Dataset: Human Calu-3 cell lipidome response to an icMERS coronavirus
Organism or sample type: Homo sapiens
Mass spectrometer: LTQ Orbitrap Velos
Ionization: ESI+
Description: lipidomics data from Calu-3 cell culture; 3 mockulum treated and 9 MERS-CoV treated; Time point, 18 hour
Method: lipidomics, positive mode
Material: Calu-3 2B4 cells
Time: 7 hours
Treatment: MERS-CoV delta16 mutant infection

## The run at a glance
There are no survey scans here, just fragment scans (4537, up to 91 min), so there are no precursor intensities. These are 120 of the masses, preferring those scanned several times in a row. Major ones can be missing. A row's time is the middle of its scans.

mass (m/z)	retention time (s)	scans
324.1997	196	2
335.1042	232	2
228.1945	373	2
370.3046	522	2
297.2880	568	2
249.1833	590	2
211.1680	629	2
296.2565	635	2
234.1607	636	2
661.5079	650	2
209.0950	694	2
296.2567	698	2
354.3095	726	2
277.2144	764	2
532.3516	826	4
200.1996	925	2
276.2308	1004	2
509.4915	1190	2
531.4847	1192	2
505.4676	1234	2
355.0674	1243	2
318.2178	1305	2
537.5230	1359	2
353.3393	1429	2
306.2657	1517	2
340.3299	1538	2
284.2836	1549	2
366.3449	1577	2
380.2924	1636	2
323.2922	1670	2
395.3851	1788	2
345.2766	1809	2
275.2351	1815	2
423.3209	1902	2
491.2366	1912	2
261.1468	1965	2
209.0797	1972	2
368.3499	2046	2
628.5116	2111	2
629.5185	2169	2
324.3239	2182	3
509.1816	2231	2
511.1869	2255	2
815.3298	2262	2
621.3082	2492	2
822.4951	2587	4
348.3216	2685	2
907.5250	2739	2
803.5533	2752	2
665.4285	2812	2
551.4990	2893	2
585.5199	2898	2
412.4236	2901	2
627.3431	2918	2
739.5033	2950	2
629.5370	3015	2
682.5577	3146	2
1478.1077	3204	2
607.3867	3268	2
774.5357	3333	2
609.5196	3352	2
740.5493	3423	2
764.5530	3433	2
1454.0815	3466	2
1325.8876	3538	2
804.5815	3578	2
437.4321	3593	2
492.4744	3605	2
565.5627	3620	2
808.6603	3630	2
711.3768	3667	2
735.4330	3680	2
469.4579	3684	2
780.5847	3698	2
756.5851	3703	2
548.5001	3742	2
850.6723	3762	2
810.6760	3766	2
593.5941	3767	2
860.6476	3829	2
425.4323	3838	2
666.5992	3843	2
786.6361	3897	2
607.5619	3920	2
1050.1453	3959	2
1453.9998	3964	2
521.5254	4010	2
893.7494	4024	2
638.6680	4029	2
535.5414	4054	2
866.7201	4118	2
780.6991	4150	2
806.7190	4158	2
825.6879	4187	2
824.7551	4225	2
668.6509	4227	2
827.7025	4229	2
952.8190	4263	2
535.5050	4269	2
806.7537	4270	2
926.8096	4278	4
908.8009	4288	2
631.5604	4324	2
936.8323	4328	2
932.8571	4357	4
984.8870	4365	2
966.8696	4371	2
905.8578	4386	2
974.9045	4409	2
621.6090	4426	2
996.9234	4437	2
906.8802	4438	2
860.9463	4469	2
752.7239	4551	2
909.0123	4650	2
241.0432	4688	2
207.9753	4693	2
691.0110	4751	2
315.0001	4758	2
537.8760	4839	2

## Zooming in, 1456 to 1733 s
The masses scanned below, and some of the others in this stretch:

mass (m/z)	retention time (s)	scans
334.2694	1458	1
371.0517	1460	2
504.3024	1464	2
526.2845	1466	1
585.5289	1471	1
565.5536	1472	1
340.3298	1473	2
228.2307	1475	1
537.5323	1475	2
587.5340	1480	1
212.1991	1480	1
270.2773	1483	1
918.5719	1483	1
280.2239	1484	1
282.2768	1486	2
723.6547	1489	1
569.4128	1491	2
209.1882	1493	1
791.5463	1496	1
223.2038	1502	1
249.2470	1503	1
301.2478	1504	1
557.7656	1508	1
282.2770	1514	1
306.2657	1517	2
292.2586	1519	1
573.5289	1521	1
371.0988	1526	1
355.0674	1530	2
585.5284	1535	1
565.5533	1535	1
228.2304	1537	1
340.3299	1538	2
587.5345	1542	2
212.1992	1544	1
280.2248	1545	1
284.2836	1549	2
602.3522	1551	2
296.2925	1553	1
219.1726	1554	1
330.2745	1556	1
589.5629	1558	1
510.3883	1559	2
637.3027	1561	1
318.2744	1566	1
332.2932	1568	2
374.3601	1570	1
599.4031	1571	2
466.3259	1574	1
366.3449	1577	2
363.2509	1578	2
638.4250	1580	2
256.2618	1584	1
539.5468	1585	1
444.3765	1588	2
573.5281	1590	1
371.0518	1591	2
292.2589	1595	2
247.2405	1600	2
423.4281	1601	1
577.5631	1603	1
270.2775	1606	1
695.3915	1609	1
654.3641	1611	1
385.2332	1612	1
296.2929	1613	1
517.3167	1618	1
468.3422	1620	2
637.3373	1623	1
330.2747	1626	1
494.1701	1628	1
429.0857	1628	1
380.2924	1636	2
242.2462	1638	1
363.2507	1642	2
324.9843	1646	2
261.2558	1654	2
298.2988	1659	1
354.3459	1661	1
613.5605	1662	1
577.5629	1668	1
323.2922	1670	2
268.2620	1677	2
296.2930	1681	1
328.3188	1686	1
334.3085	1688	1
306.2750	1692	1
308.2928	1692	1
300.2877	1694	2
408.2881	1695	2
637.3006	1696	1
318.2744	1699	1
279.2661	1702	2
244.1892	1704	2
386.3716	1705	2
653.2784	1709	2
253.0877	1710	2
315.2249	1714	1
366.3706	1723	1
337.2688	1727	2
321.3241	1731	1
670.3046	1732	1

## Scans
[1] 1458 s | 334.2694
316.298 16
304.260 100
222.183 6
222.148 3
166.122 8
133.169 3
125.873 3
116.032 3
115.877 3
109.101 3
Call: Losses from the precursor: CH2O to 304.260. No formula scored well. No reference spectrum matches.

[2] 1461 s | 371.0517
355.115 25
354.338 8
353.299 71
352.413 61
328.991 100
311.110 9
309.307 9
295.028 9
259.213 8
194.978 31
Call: Likely metal adduct ion. A better scan would help confirm this.

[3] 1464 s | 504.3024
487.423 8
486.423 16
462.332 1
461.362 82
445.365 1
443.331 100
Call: Ion formula C23H48NNaO7P+; adduct and structure open. A better scan would help confirm this.

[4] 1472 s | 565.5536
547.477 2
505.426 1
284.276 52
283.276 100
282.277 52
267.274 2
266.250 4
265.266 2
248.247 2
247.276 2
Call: Best ion formula, uncertain: C36H71N2O2+. The selected precursor is its M+2 isotope peak.

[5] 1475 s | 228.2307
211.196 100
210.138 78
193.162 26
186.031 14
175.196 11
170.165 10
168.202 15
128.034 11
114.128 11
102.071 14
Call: Best ion formula, uncertain: C14H30NO+. Some main peaks are unassigned, so the spectrum may be mixed.

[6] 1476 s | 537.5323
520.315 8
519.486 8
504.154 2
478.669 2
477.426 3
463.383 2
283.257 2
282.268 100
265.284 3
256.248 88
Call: Best ion formula, uncertain: C34H69N2O2+. A better scan would help confirm this.

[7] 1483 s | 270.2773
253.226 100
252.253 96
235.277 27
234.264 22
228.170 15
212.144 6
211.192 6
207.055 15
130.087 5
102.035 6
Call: Best ion formula, uncertain: C17H36NO+.

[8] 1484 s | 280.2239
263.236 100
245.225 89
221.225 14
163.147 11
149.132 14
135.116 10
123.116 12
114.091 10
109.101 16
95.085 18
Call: Fragments with one fitting formula: 114.091 C6H12NO+. No formula scored well. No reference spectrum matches.

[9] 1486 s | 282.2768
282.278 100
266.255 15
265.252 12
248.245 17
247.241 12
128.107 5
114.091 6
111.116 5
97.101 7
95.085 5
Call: Ion formula C18H36NO+; adduct and structure open. Class: Fatty Acyls.
Assigned peaks: 95.085 = C7H11+ | 97.101 = C7H13+ | 111.116 = C8H15+ | 114.091 = C6H12NO+ | 128.107 = C7H14NO+ | 247.241 = C18H31+ (H2O + NH3 lost) | 265.252 = C18H33O+ (NH3 lost) | 282.278 = C18H36NO+ (precursor)

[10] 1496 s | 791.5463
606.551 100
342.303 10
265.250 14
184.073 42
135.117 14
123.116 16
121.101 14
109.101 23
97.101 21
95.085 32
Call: Fragments with one fitting formula: 135.117 C10H15+, 123.116 C9H15+, 121.101 C9H13+, 109.101 C8H13+, 97.101 C7H13+, 95.085 C7H11+. No formula scored well. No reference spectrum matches.

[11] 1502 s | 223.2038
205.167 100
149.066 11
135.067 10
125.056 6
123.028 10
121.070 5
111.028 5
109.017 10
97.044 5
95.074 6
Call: Ion formula C15H27O+; adduct and structure open. A better scan would help confirm this. Some main peaks are unassigned, so the spectrum may be mixed.

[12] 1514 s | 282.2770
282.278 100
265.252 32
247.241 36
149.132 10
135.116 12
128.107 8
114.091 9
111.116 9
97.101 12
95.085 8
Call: Tentatively the lipid FA 18:1 amide (C18H35NO, [M+H]+).
Assigned peaks: 95.085 = C7H11+ | 97.101 = C7H13+ | 111.116 = C8H15+ | 114.091 = C6H12NO+ | 128.107 = C7H14NO+ | 135.116 = C10H15+ | 149.132 = C11H17+ | 247.241 = C18H31+ (H2O + NH3 lost) | 265.252 = C18H33O+ (NH3 lost) | 282.278 = C18H36NO+ (precursor)

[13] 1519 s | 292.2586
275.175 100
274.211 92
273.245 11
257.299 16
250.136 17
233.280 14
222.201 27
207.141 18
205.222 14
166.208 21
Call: Best ion formula, uncertain: C17H35NNaO+. This ion alone may not settle the call. Some main peaks are unassigned, so the spectrum may be mixed.

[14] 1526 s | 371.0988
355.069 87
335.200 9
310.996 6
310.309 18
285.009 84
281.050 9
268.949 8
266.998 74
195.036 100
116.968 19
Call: Likely siloxane background ion.

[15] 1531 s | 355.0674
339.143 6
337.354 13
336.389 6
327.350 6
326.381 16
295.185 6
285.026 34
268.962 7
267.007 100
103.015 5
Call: Likely inorganic or metal-containing ion. A better scan would help confirm this.

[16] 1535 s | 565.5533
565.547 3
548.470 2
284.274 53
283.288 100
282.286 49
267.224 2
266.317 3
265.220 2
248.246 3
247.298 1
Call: Best ion formula, uncertain: C36H71N2O2+. The selected precursor is its M+2 isotope peak.

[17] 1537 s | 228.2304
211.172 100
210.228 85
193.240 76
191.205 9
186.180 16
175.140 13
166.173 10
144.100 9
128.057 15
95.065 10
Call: Best ion formula, uncertain: C14H30NO+. A better scan would help confirm this. Some main peaks are unassigned, so the spectrum may be mixed.

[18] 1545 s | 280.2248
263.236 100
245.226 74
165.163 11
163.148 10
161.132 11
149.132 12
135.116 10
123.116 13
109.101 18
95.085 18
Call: Fragments with one fitting formula: 165.163 C12H21+, 163.148 C12H19+, 161.132 C12H17+, 149.132 C11H17+, 135.116 C10H15+, 123.116 C9H15+, 109.101 C8H13+, 95.085 C7H11+. No formula scored well. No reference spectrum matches.

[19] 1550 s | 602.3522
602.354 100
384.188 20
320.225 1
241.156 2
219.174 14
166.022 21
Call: [M+Na]+ of C34H49N3O5, probably Cn1c(=O)n(Cc2cc(C(C)(C)C)c(O)c(C(C)(C)C)c2)c(=O)n(Cc2cc(C(C)(C)C)c(O)c(C(C)(C)C)c2)c1=O. Class: Benzene and substituted derivatives.
Assigned peaks: 166.022 = C4H5N3NaO3+ | 219.174 = C15H23O+ | 241.156 = C15H22NaO+ | 384.188 = C19H27N3NaO4+ | 602.354 = C34H49N3NaO5+ (precursor)
Possible structures for C34H49N3O5 [M+Na]+ (probability): Cn1c(=O)n(Cc2cc(C(C)(C)C)c(O)c(C(C)(C)C)c2)c(=O)n(Cc2cc(C(C)(C)C)c(O)c(C(C)(C)C)c2)c1=O, p=0.77 | not listed, p=0.23

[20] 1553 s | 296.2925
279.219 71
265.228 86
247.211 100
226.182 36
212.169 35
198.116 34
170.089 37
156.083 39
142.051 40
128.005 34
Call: Best ion formula, uncertain: C19H38NO+. A better scan would help confirm this. Some main peaks are unassigned, so the spectrum may be mixed.

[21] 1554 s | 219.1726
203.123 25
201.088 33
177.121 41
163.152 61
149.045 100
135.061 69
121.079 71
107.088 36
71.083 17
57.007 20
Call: Best ion formula, uncertain: C15H23O+. A better scan would help confirm this. Some main peaks are unassigned, so the spectrum may be mixed.

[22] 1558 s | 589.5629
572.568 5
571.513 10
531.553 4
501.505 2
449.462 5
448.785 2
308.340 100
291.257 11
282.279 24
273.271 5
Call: Best ion formula, uncertain: C38H73N2O2+. A better scan would help confirm this. Some main peaks are unassigned, so the spectrum may be mixed.

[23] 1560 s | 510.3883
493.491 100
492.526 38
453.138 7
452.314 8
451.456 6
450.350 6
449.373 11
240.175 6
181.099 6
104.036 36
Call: Ion formula C26H57NO6P+; adduct and structure open. A better scan would help confirm this.

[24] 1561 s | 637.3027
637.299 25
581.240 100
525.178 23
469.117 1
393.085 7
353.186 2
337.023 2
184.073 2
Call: Ranked ion formulas (unconfirmed): C29H49O15+ 0.84. The first would be C29H48O15 as [M+H]+. If C29H49O15+: assigned ions: 581.240 C25H41O15+, 525.178 C21H33O15+, 393.085 C11H21O15+. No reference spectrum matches.

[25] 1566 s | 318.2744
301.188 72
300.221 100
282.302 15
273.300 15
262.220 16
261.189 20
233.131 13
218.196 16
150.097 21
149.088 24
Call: Ion formula C19H37NNaO+; adduct and structure open. This ion alone may not settle the call.

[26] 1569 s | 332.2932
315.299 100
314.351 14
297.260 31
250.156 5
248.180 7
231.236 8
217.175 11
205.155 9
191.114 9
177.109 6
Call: Best ion formula, uncertain: C22H38NO+. A better scan would help confirm this. Some main peaks are unassigned, so the spectrum may be mixed.

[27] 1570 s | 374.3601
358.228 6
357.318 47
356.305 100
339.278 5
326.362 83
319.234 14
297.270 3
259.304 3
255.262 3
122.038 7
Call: Best ion formula, uncertain: C22H48NO3+. A better scan would help confirm this.

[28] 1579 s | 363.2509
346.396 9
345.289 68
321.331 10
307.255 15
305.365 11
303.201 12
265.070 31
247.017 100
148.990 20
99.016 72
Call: Ion formula C22H35O4+; adduct and structure open. A better scan would help confirm this. Some main peaks are unassigned, so the spectrum may be mixed.

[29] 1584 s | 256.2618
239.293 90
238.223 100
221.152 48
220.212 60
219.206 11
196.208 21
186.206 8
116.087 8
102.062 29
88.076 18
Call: Best ion formula, uncertain: C16H34NO+. Some main peaks are unassigned, so the spectrum may be mixed.

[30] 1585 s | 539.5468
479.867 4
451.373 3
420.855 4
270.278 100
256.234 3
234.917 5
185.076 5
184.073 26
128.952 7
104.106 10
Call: Best ion formula, uncertain: C34H71N2O2+.
Assigned peaks: 104.106 = C5H14NO+ | 270.278 = C17H36NO+

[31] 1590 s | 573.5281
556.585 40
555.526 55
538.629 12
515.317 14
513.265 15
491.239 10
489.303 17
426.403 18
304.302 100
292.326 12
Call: Best ion formula, uncertain: C35H70N2NaO2+. This ion alone may not settle the call.

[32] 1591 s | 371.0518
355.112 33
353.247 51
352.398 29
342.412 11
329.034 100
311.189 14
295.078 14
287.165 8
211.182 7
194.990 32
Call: Likely metal adduct ion. A better scan would help confirm this.

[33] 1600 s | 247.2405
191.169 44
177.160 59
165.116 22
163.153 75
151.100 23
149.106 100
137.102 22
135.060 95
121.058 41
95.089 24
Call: Ion formula C18H31+; adduct and structure open. A better scan would help confirm this. Some main peaks are unassigned, so the spectrum may be mixed.

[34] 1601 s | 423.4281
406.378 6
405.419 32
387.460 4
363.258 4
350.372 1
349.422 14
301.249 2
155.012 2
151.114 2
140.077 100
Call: Best ion formula, uncertain: C27H55N2O+. A better scan would help confirm this. Some main peaks are unassigned, so the spectrum may be mixed.

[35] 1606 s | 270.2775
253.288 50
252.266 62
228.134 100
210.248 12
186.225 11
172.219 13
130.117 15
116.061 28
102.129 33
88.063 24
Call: Best ion formula, uncertain: C17H36NO+.

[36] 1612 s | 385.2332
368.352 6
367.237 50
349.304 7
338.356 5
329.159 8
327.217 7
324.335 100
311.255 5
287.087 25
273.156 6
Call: Best ion formula, uncertain: C22H34NaO4+. A better scan would help confirm this.

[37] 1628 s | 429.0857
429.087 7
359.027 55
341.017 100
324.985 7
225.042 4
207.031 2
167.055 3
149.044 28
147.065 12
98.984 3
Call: Likely siloxane background ion.

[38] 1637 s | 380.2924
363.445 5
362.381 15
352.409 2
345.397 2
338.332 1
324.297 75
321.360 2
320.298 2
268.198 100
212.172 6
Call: Ion formula C26H38NO+; adduct and structure open. A better scan would help confirm this. Some main peaks are unassigned, so the spectrum may be mixed.

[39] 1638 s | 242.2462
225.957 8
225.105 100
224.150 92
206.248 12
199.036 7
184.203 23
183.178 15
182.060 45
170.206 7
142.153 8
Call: Ion formula C15H32NO+; adduct and structure open. A better scan would help confirm this. Some main peaks are unassigned, so the spectrum may be mixed.

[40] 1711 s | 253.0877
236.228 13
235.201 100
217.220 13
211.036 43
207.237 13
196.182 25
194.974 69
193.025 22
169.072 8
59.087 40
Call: No formula scored well. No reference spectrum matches.

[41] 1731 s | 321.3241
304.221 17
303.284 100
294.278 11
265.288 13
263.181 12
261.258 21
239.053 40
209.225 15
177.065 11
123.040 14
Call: Best ion formula, uncertain: C21H41N2+.

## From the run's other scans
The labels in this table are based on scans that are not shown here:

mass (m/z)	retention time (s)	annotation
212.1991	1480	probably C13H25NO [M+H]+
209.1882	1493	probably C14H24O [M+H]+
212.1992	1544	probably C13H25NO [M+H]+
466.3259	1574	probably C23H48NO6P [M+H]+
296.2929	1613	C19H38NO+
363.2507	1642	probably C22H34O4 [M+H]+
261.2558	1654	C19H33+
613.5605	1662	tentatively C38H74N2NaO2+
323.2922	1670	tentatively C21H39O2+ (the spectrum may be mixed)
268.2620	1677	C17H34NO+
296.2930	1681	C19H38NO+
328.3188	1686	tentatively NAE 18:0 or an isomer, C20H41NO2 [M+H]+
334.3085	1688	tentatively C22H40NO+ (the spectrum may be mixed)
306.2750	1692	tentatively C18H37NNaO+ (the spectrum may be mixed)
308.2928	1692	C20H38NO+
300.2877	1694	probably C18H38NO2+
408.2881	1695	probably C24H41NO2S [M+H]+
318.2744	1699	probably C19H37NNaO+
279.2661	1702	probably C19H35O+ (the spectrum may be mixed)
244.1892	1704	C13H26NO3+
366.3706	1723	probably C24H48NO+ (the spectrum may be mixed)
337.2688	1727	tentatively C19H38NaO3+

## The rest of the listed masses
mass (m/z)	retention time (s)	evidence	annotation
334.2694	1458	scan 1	unknown
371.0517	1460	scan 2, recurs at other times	probably a metal adduct ion (perhaps background, or a peak's tail)
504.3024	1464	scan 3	probably C23H48NNaO7P+
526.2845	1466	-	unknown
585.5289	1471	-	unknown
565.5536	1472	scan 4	perhaps an isotope peak of C36H71N2O2+
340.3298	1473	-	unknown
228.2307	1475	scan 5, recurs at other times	tentatively C14H30NO+ (the spectrum may be mixed) (perhaps background, or a peak's tail)
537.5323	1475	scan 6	tentatively C34H69N2O2+
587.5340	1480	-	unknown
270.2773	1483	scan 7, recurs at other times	tentatively C17H36NO+ (perhaps background, or a peak's tail)
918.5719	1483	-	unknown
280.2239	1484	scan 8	unknown
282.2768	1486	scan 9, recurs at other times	C18H36NO+ (perhaps background, or a peak's tail)
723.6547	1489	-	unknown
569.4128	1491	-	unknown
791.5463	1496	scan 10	unknown
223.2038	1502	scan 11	probably C15H27O+ (the spectrum may be mixed)
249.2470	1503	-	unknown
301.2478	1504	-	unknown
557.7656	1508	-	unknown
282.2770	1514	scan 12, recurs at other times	tentatively FA 18:1 amide, C18H35NO [M+H]+, usually a lab contaminant (perhaps background, or a peak's tail)
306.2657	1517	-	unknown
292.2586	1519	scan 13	tentatively C17H35NNaO+ (the spectrum may be mixed)
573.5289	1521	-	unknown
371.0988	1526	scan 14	probably a siloxane background ion
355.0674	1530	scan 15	probably an inorganic or metal-containing ion
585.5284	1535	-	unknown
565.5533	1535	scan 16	perhaps an isotope peak of C36H71N2O2+
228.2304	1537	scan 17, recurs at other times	tentatively C14H30NO+ (the spectrum may be mixed) (perhaps background, or a peak's tail)
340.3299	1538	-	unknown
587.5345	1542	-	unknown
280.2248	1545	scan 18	unknown
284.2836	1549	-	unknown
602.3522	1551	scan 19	likely Cn1c(=O)n(Cc2cc(C(C)(C)C)c(O)c(C(C)(C)C)c2)c(=O)n(Cc2cc(C(C)(C)C)c(O)c(C(C)(C)C)c2)c1=O, C34H49N3O5 [M+Na]+, usually a lab contaminant
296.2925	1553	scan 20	tentatively C19H38NO+ (the spectrum may be mixed)
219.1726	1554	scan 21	tentatively C15H23O+ (the spectrum may be mixed)
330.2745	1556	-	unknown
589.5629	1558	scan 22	tentatively C38H73N2O2+ (the spectrum may be mixed)
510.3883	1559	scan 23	probably C26H57NO6P+
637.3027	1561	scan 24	unknown
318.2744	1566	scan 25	probably C19H37NNaO+
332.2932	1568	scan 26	tentatively C22H38NO+ (the spectrum may be mixed)
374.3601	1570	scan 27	tentatively C22H48NO3+
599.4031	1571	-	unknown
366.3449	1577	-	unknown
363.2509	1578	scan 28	probably C22H35O4+ (the spectrum may be mixed)
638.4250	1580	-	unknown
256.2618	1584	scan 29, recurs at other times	tentatively C16H34NO+ (the spectrum may be mixed) (perhaps background, or a peak's tail)
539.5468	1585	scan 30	tentatively C34H71N2O2+
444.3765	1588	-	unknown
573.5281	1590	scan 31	tentatively C35H70N2NaO2+
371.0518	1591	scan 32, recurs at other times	probably a metal adduct ion (perhaps background, or a peak's tail)
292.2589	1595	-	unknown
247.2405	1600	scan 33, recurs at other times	probably C18H31+ (the spectrum may be mixed) (perhaps background, or a peak's tail)
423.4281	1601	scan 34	tentatively C27H55N2O+ (the spectrum may be mixed)
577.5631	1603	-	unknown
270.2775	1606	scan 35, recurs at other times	tentatively C17H36NO+ (perhaps background, or a peak's tail)
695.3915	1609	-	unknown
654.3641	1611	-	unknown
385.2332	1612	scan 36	tentatively C22H34NaO4+
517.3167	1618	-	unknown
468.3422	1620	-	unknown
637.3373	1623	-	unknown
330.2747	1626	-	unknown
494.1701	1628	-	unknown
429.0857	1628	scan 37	probably a siloxane background ion
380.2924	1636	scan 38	probably C26H38NO+ (the spectrum may be mixed)
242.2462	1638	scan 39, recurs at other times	probably C15H32NO+ (the spectrum may be mixed) (perhaps background, or a peak's tail)
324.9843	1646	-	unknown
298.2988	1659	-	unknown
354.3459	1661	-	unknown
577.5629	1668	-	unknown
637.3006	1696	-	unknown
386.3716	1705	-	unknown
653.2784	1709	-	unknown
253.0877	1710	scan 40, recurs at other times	unknown (perhaps background, or a peak's tail)
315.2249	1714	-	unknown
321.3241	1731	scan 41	tentatively C21H41N2+
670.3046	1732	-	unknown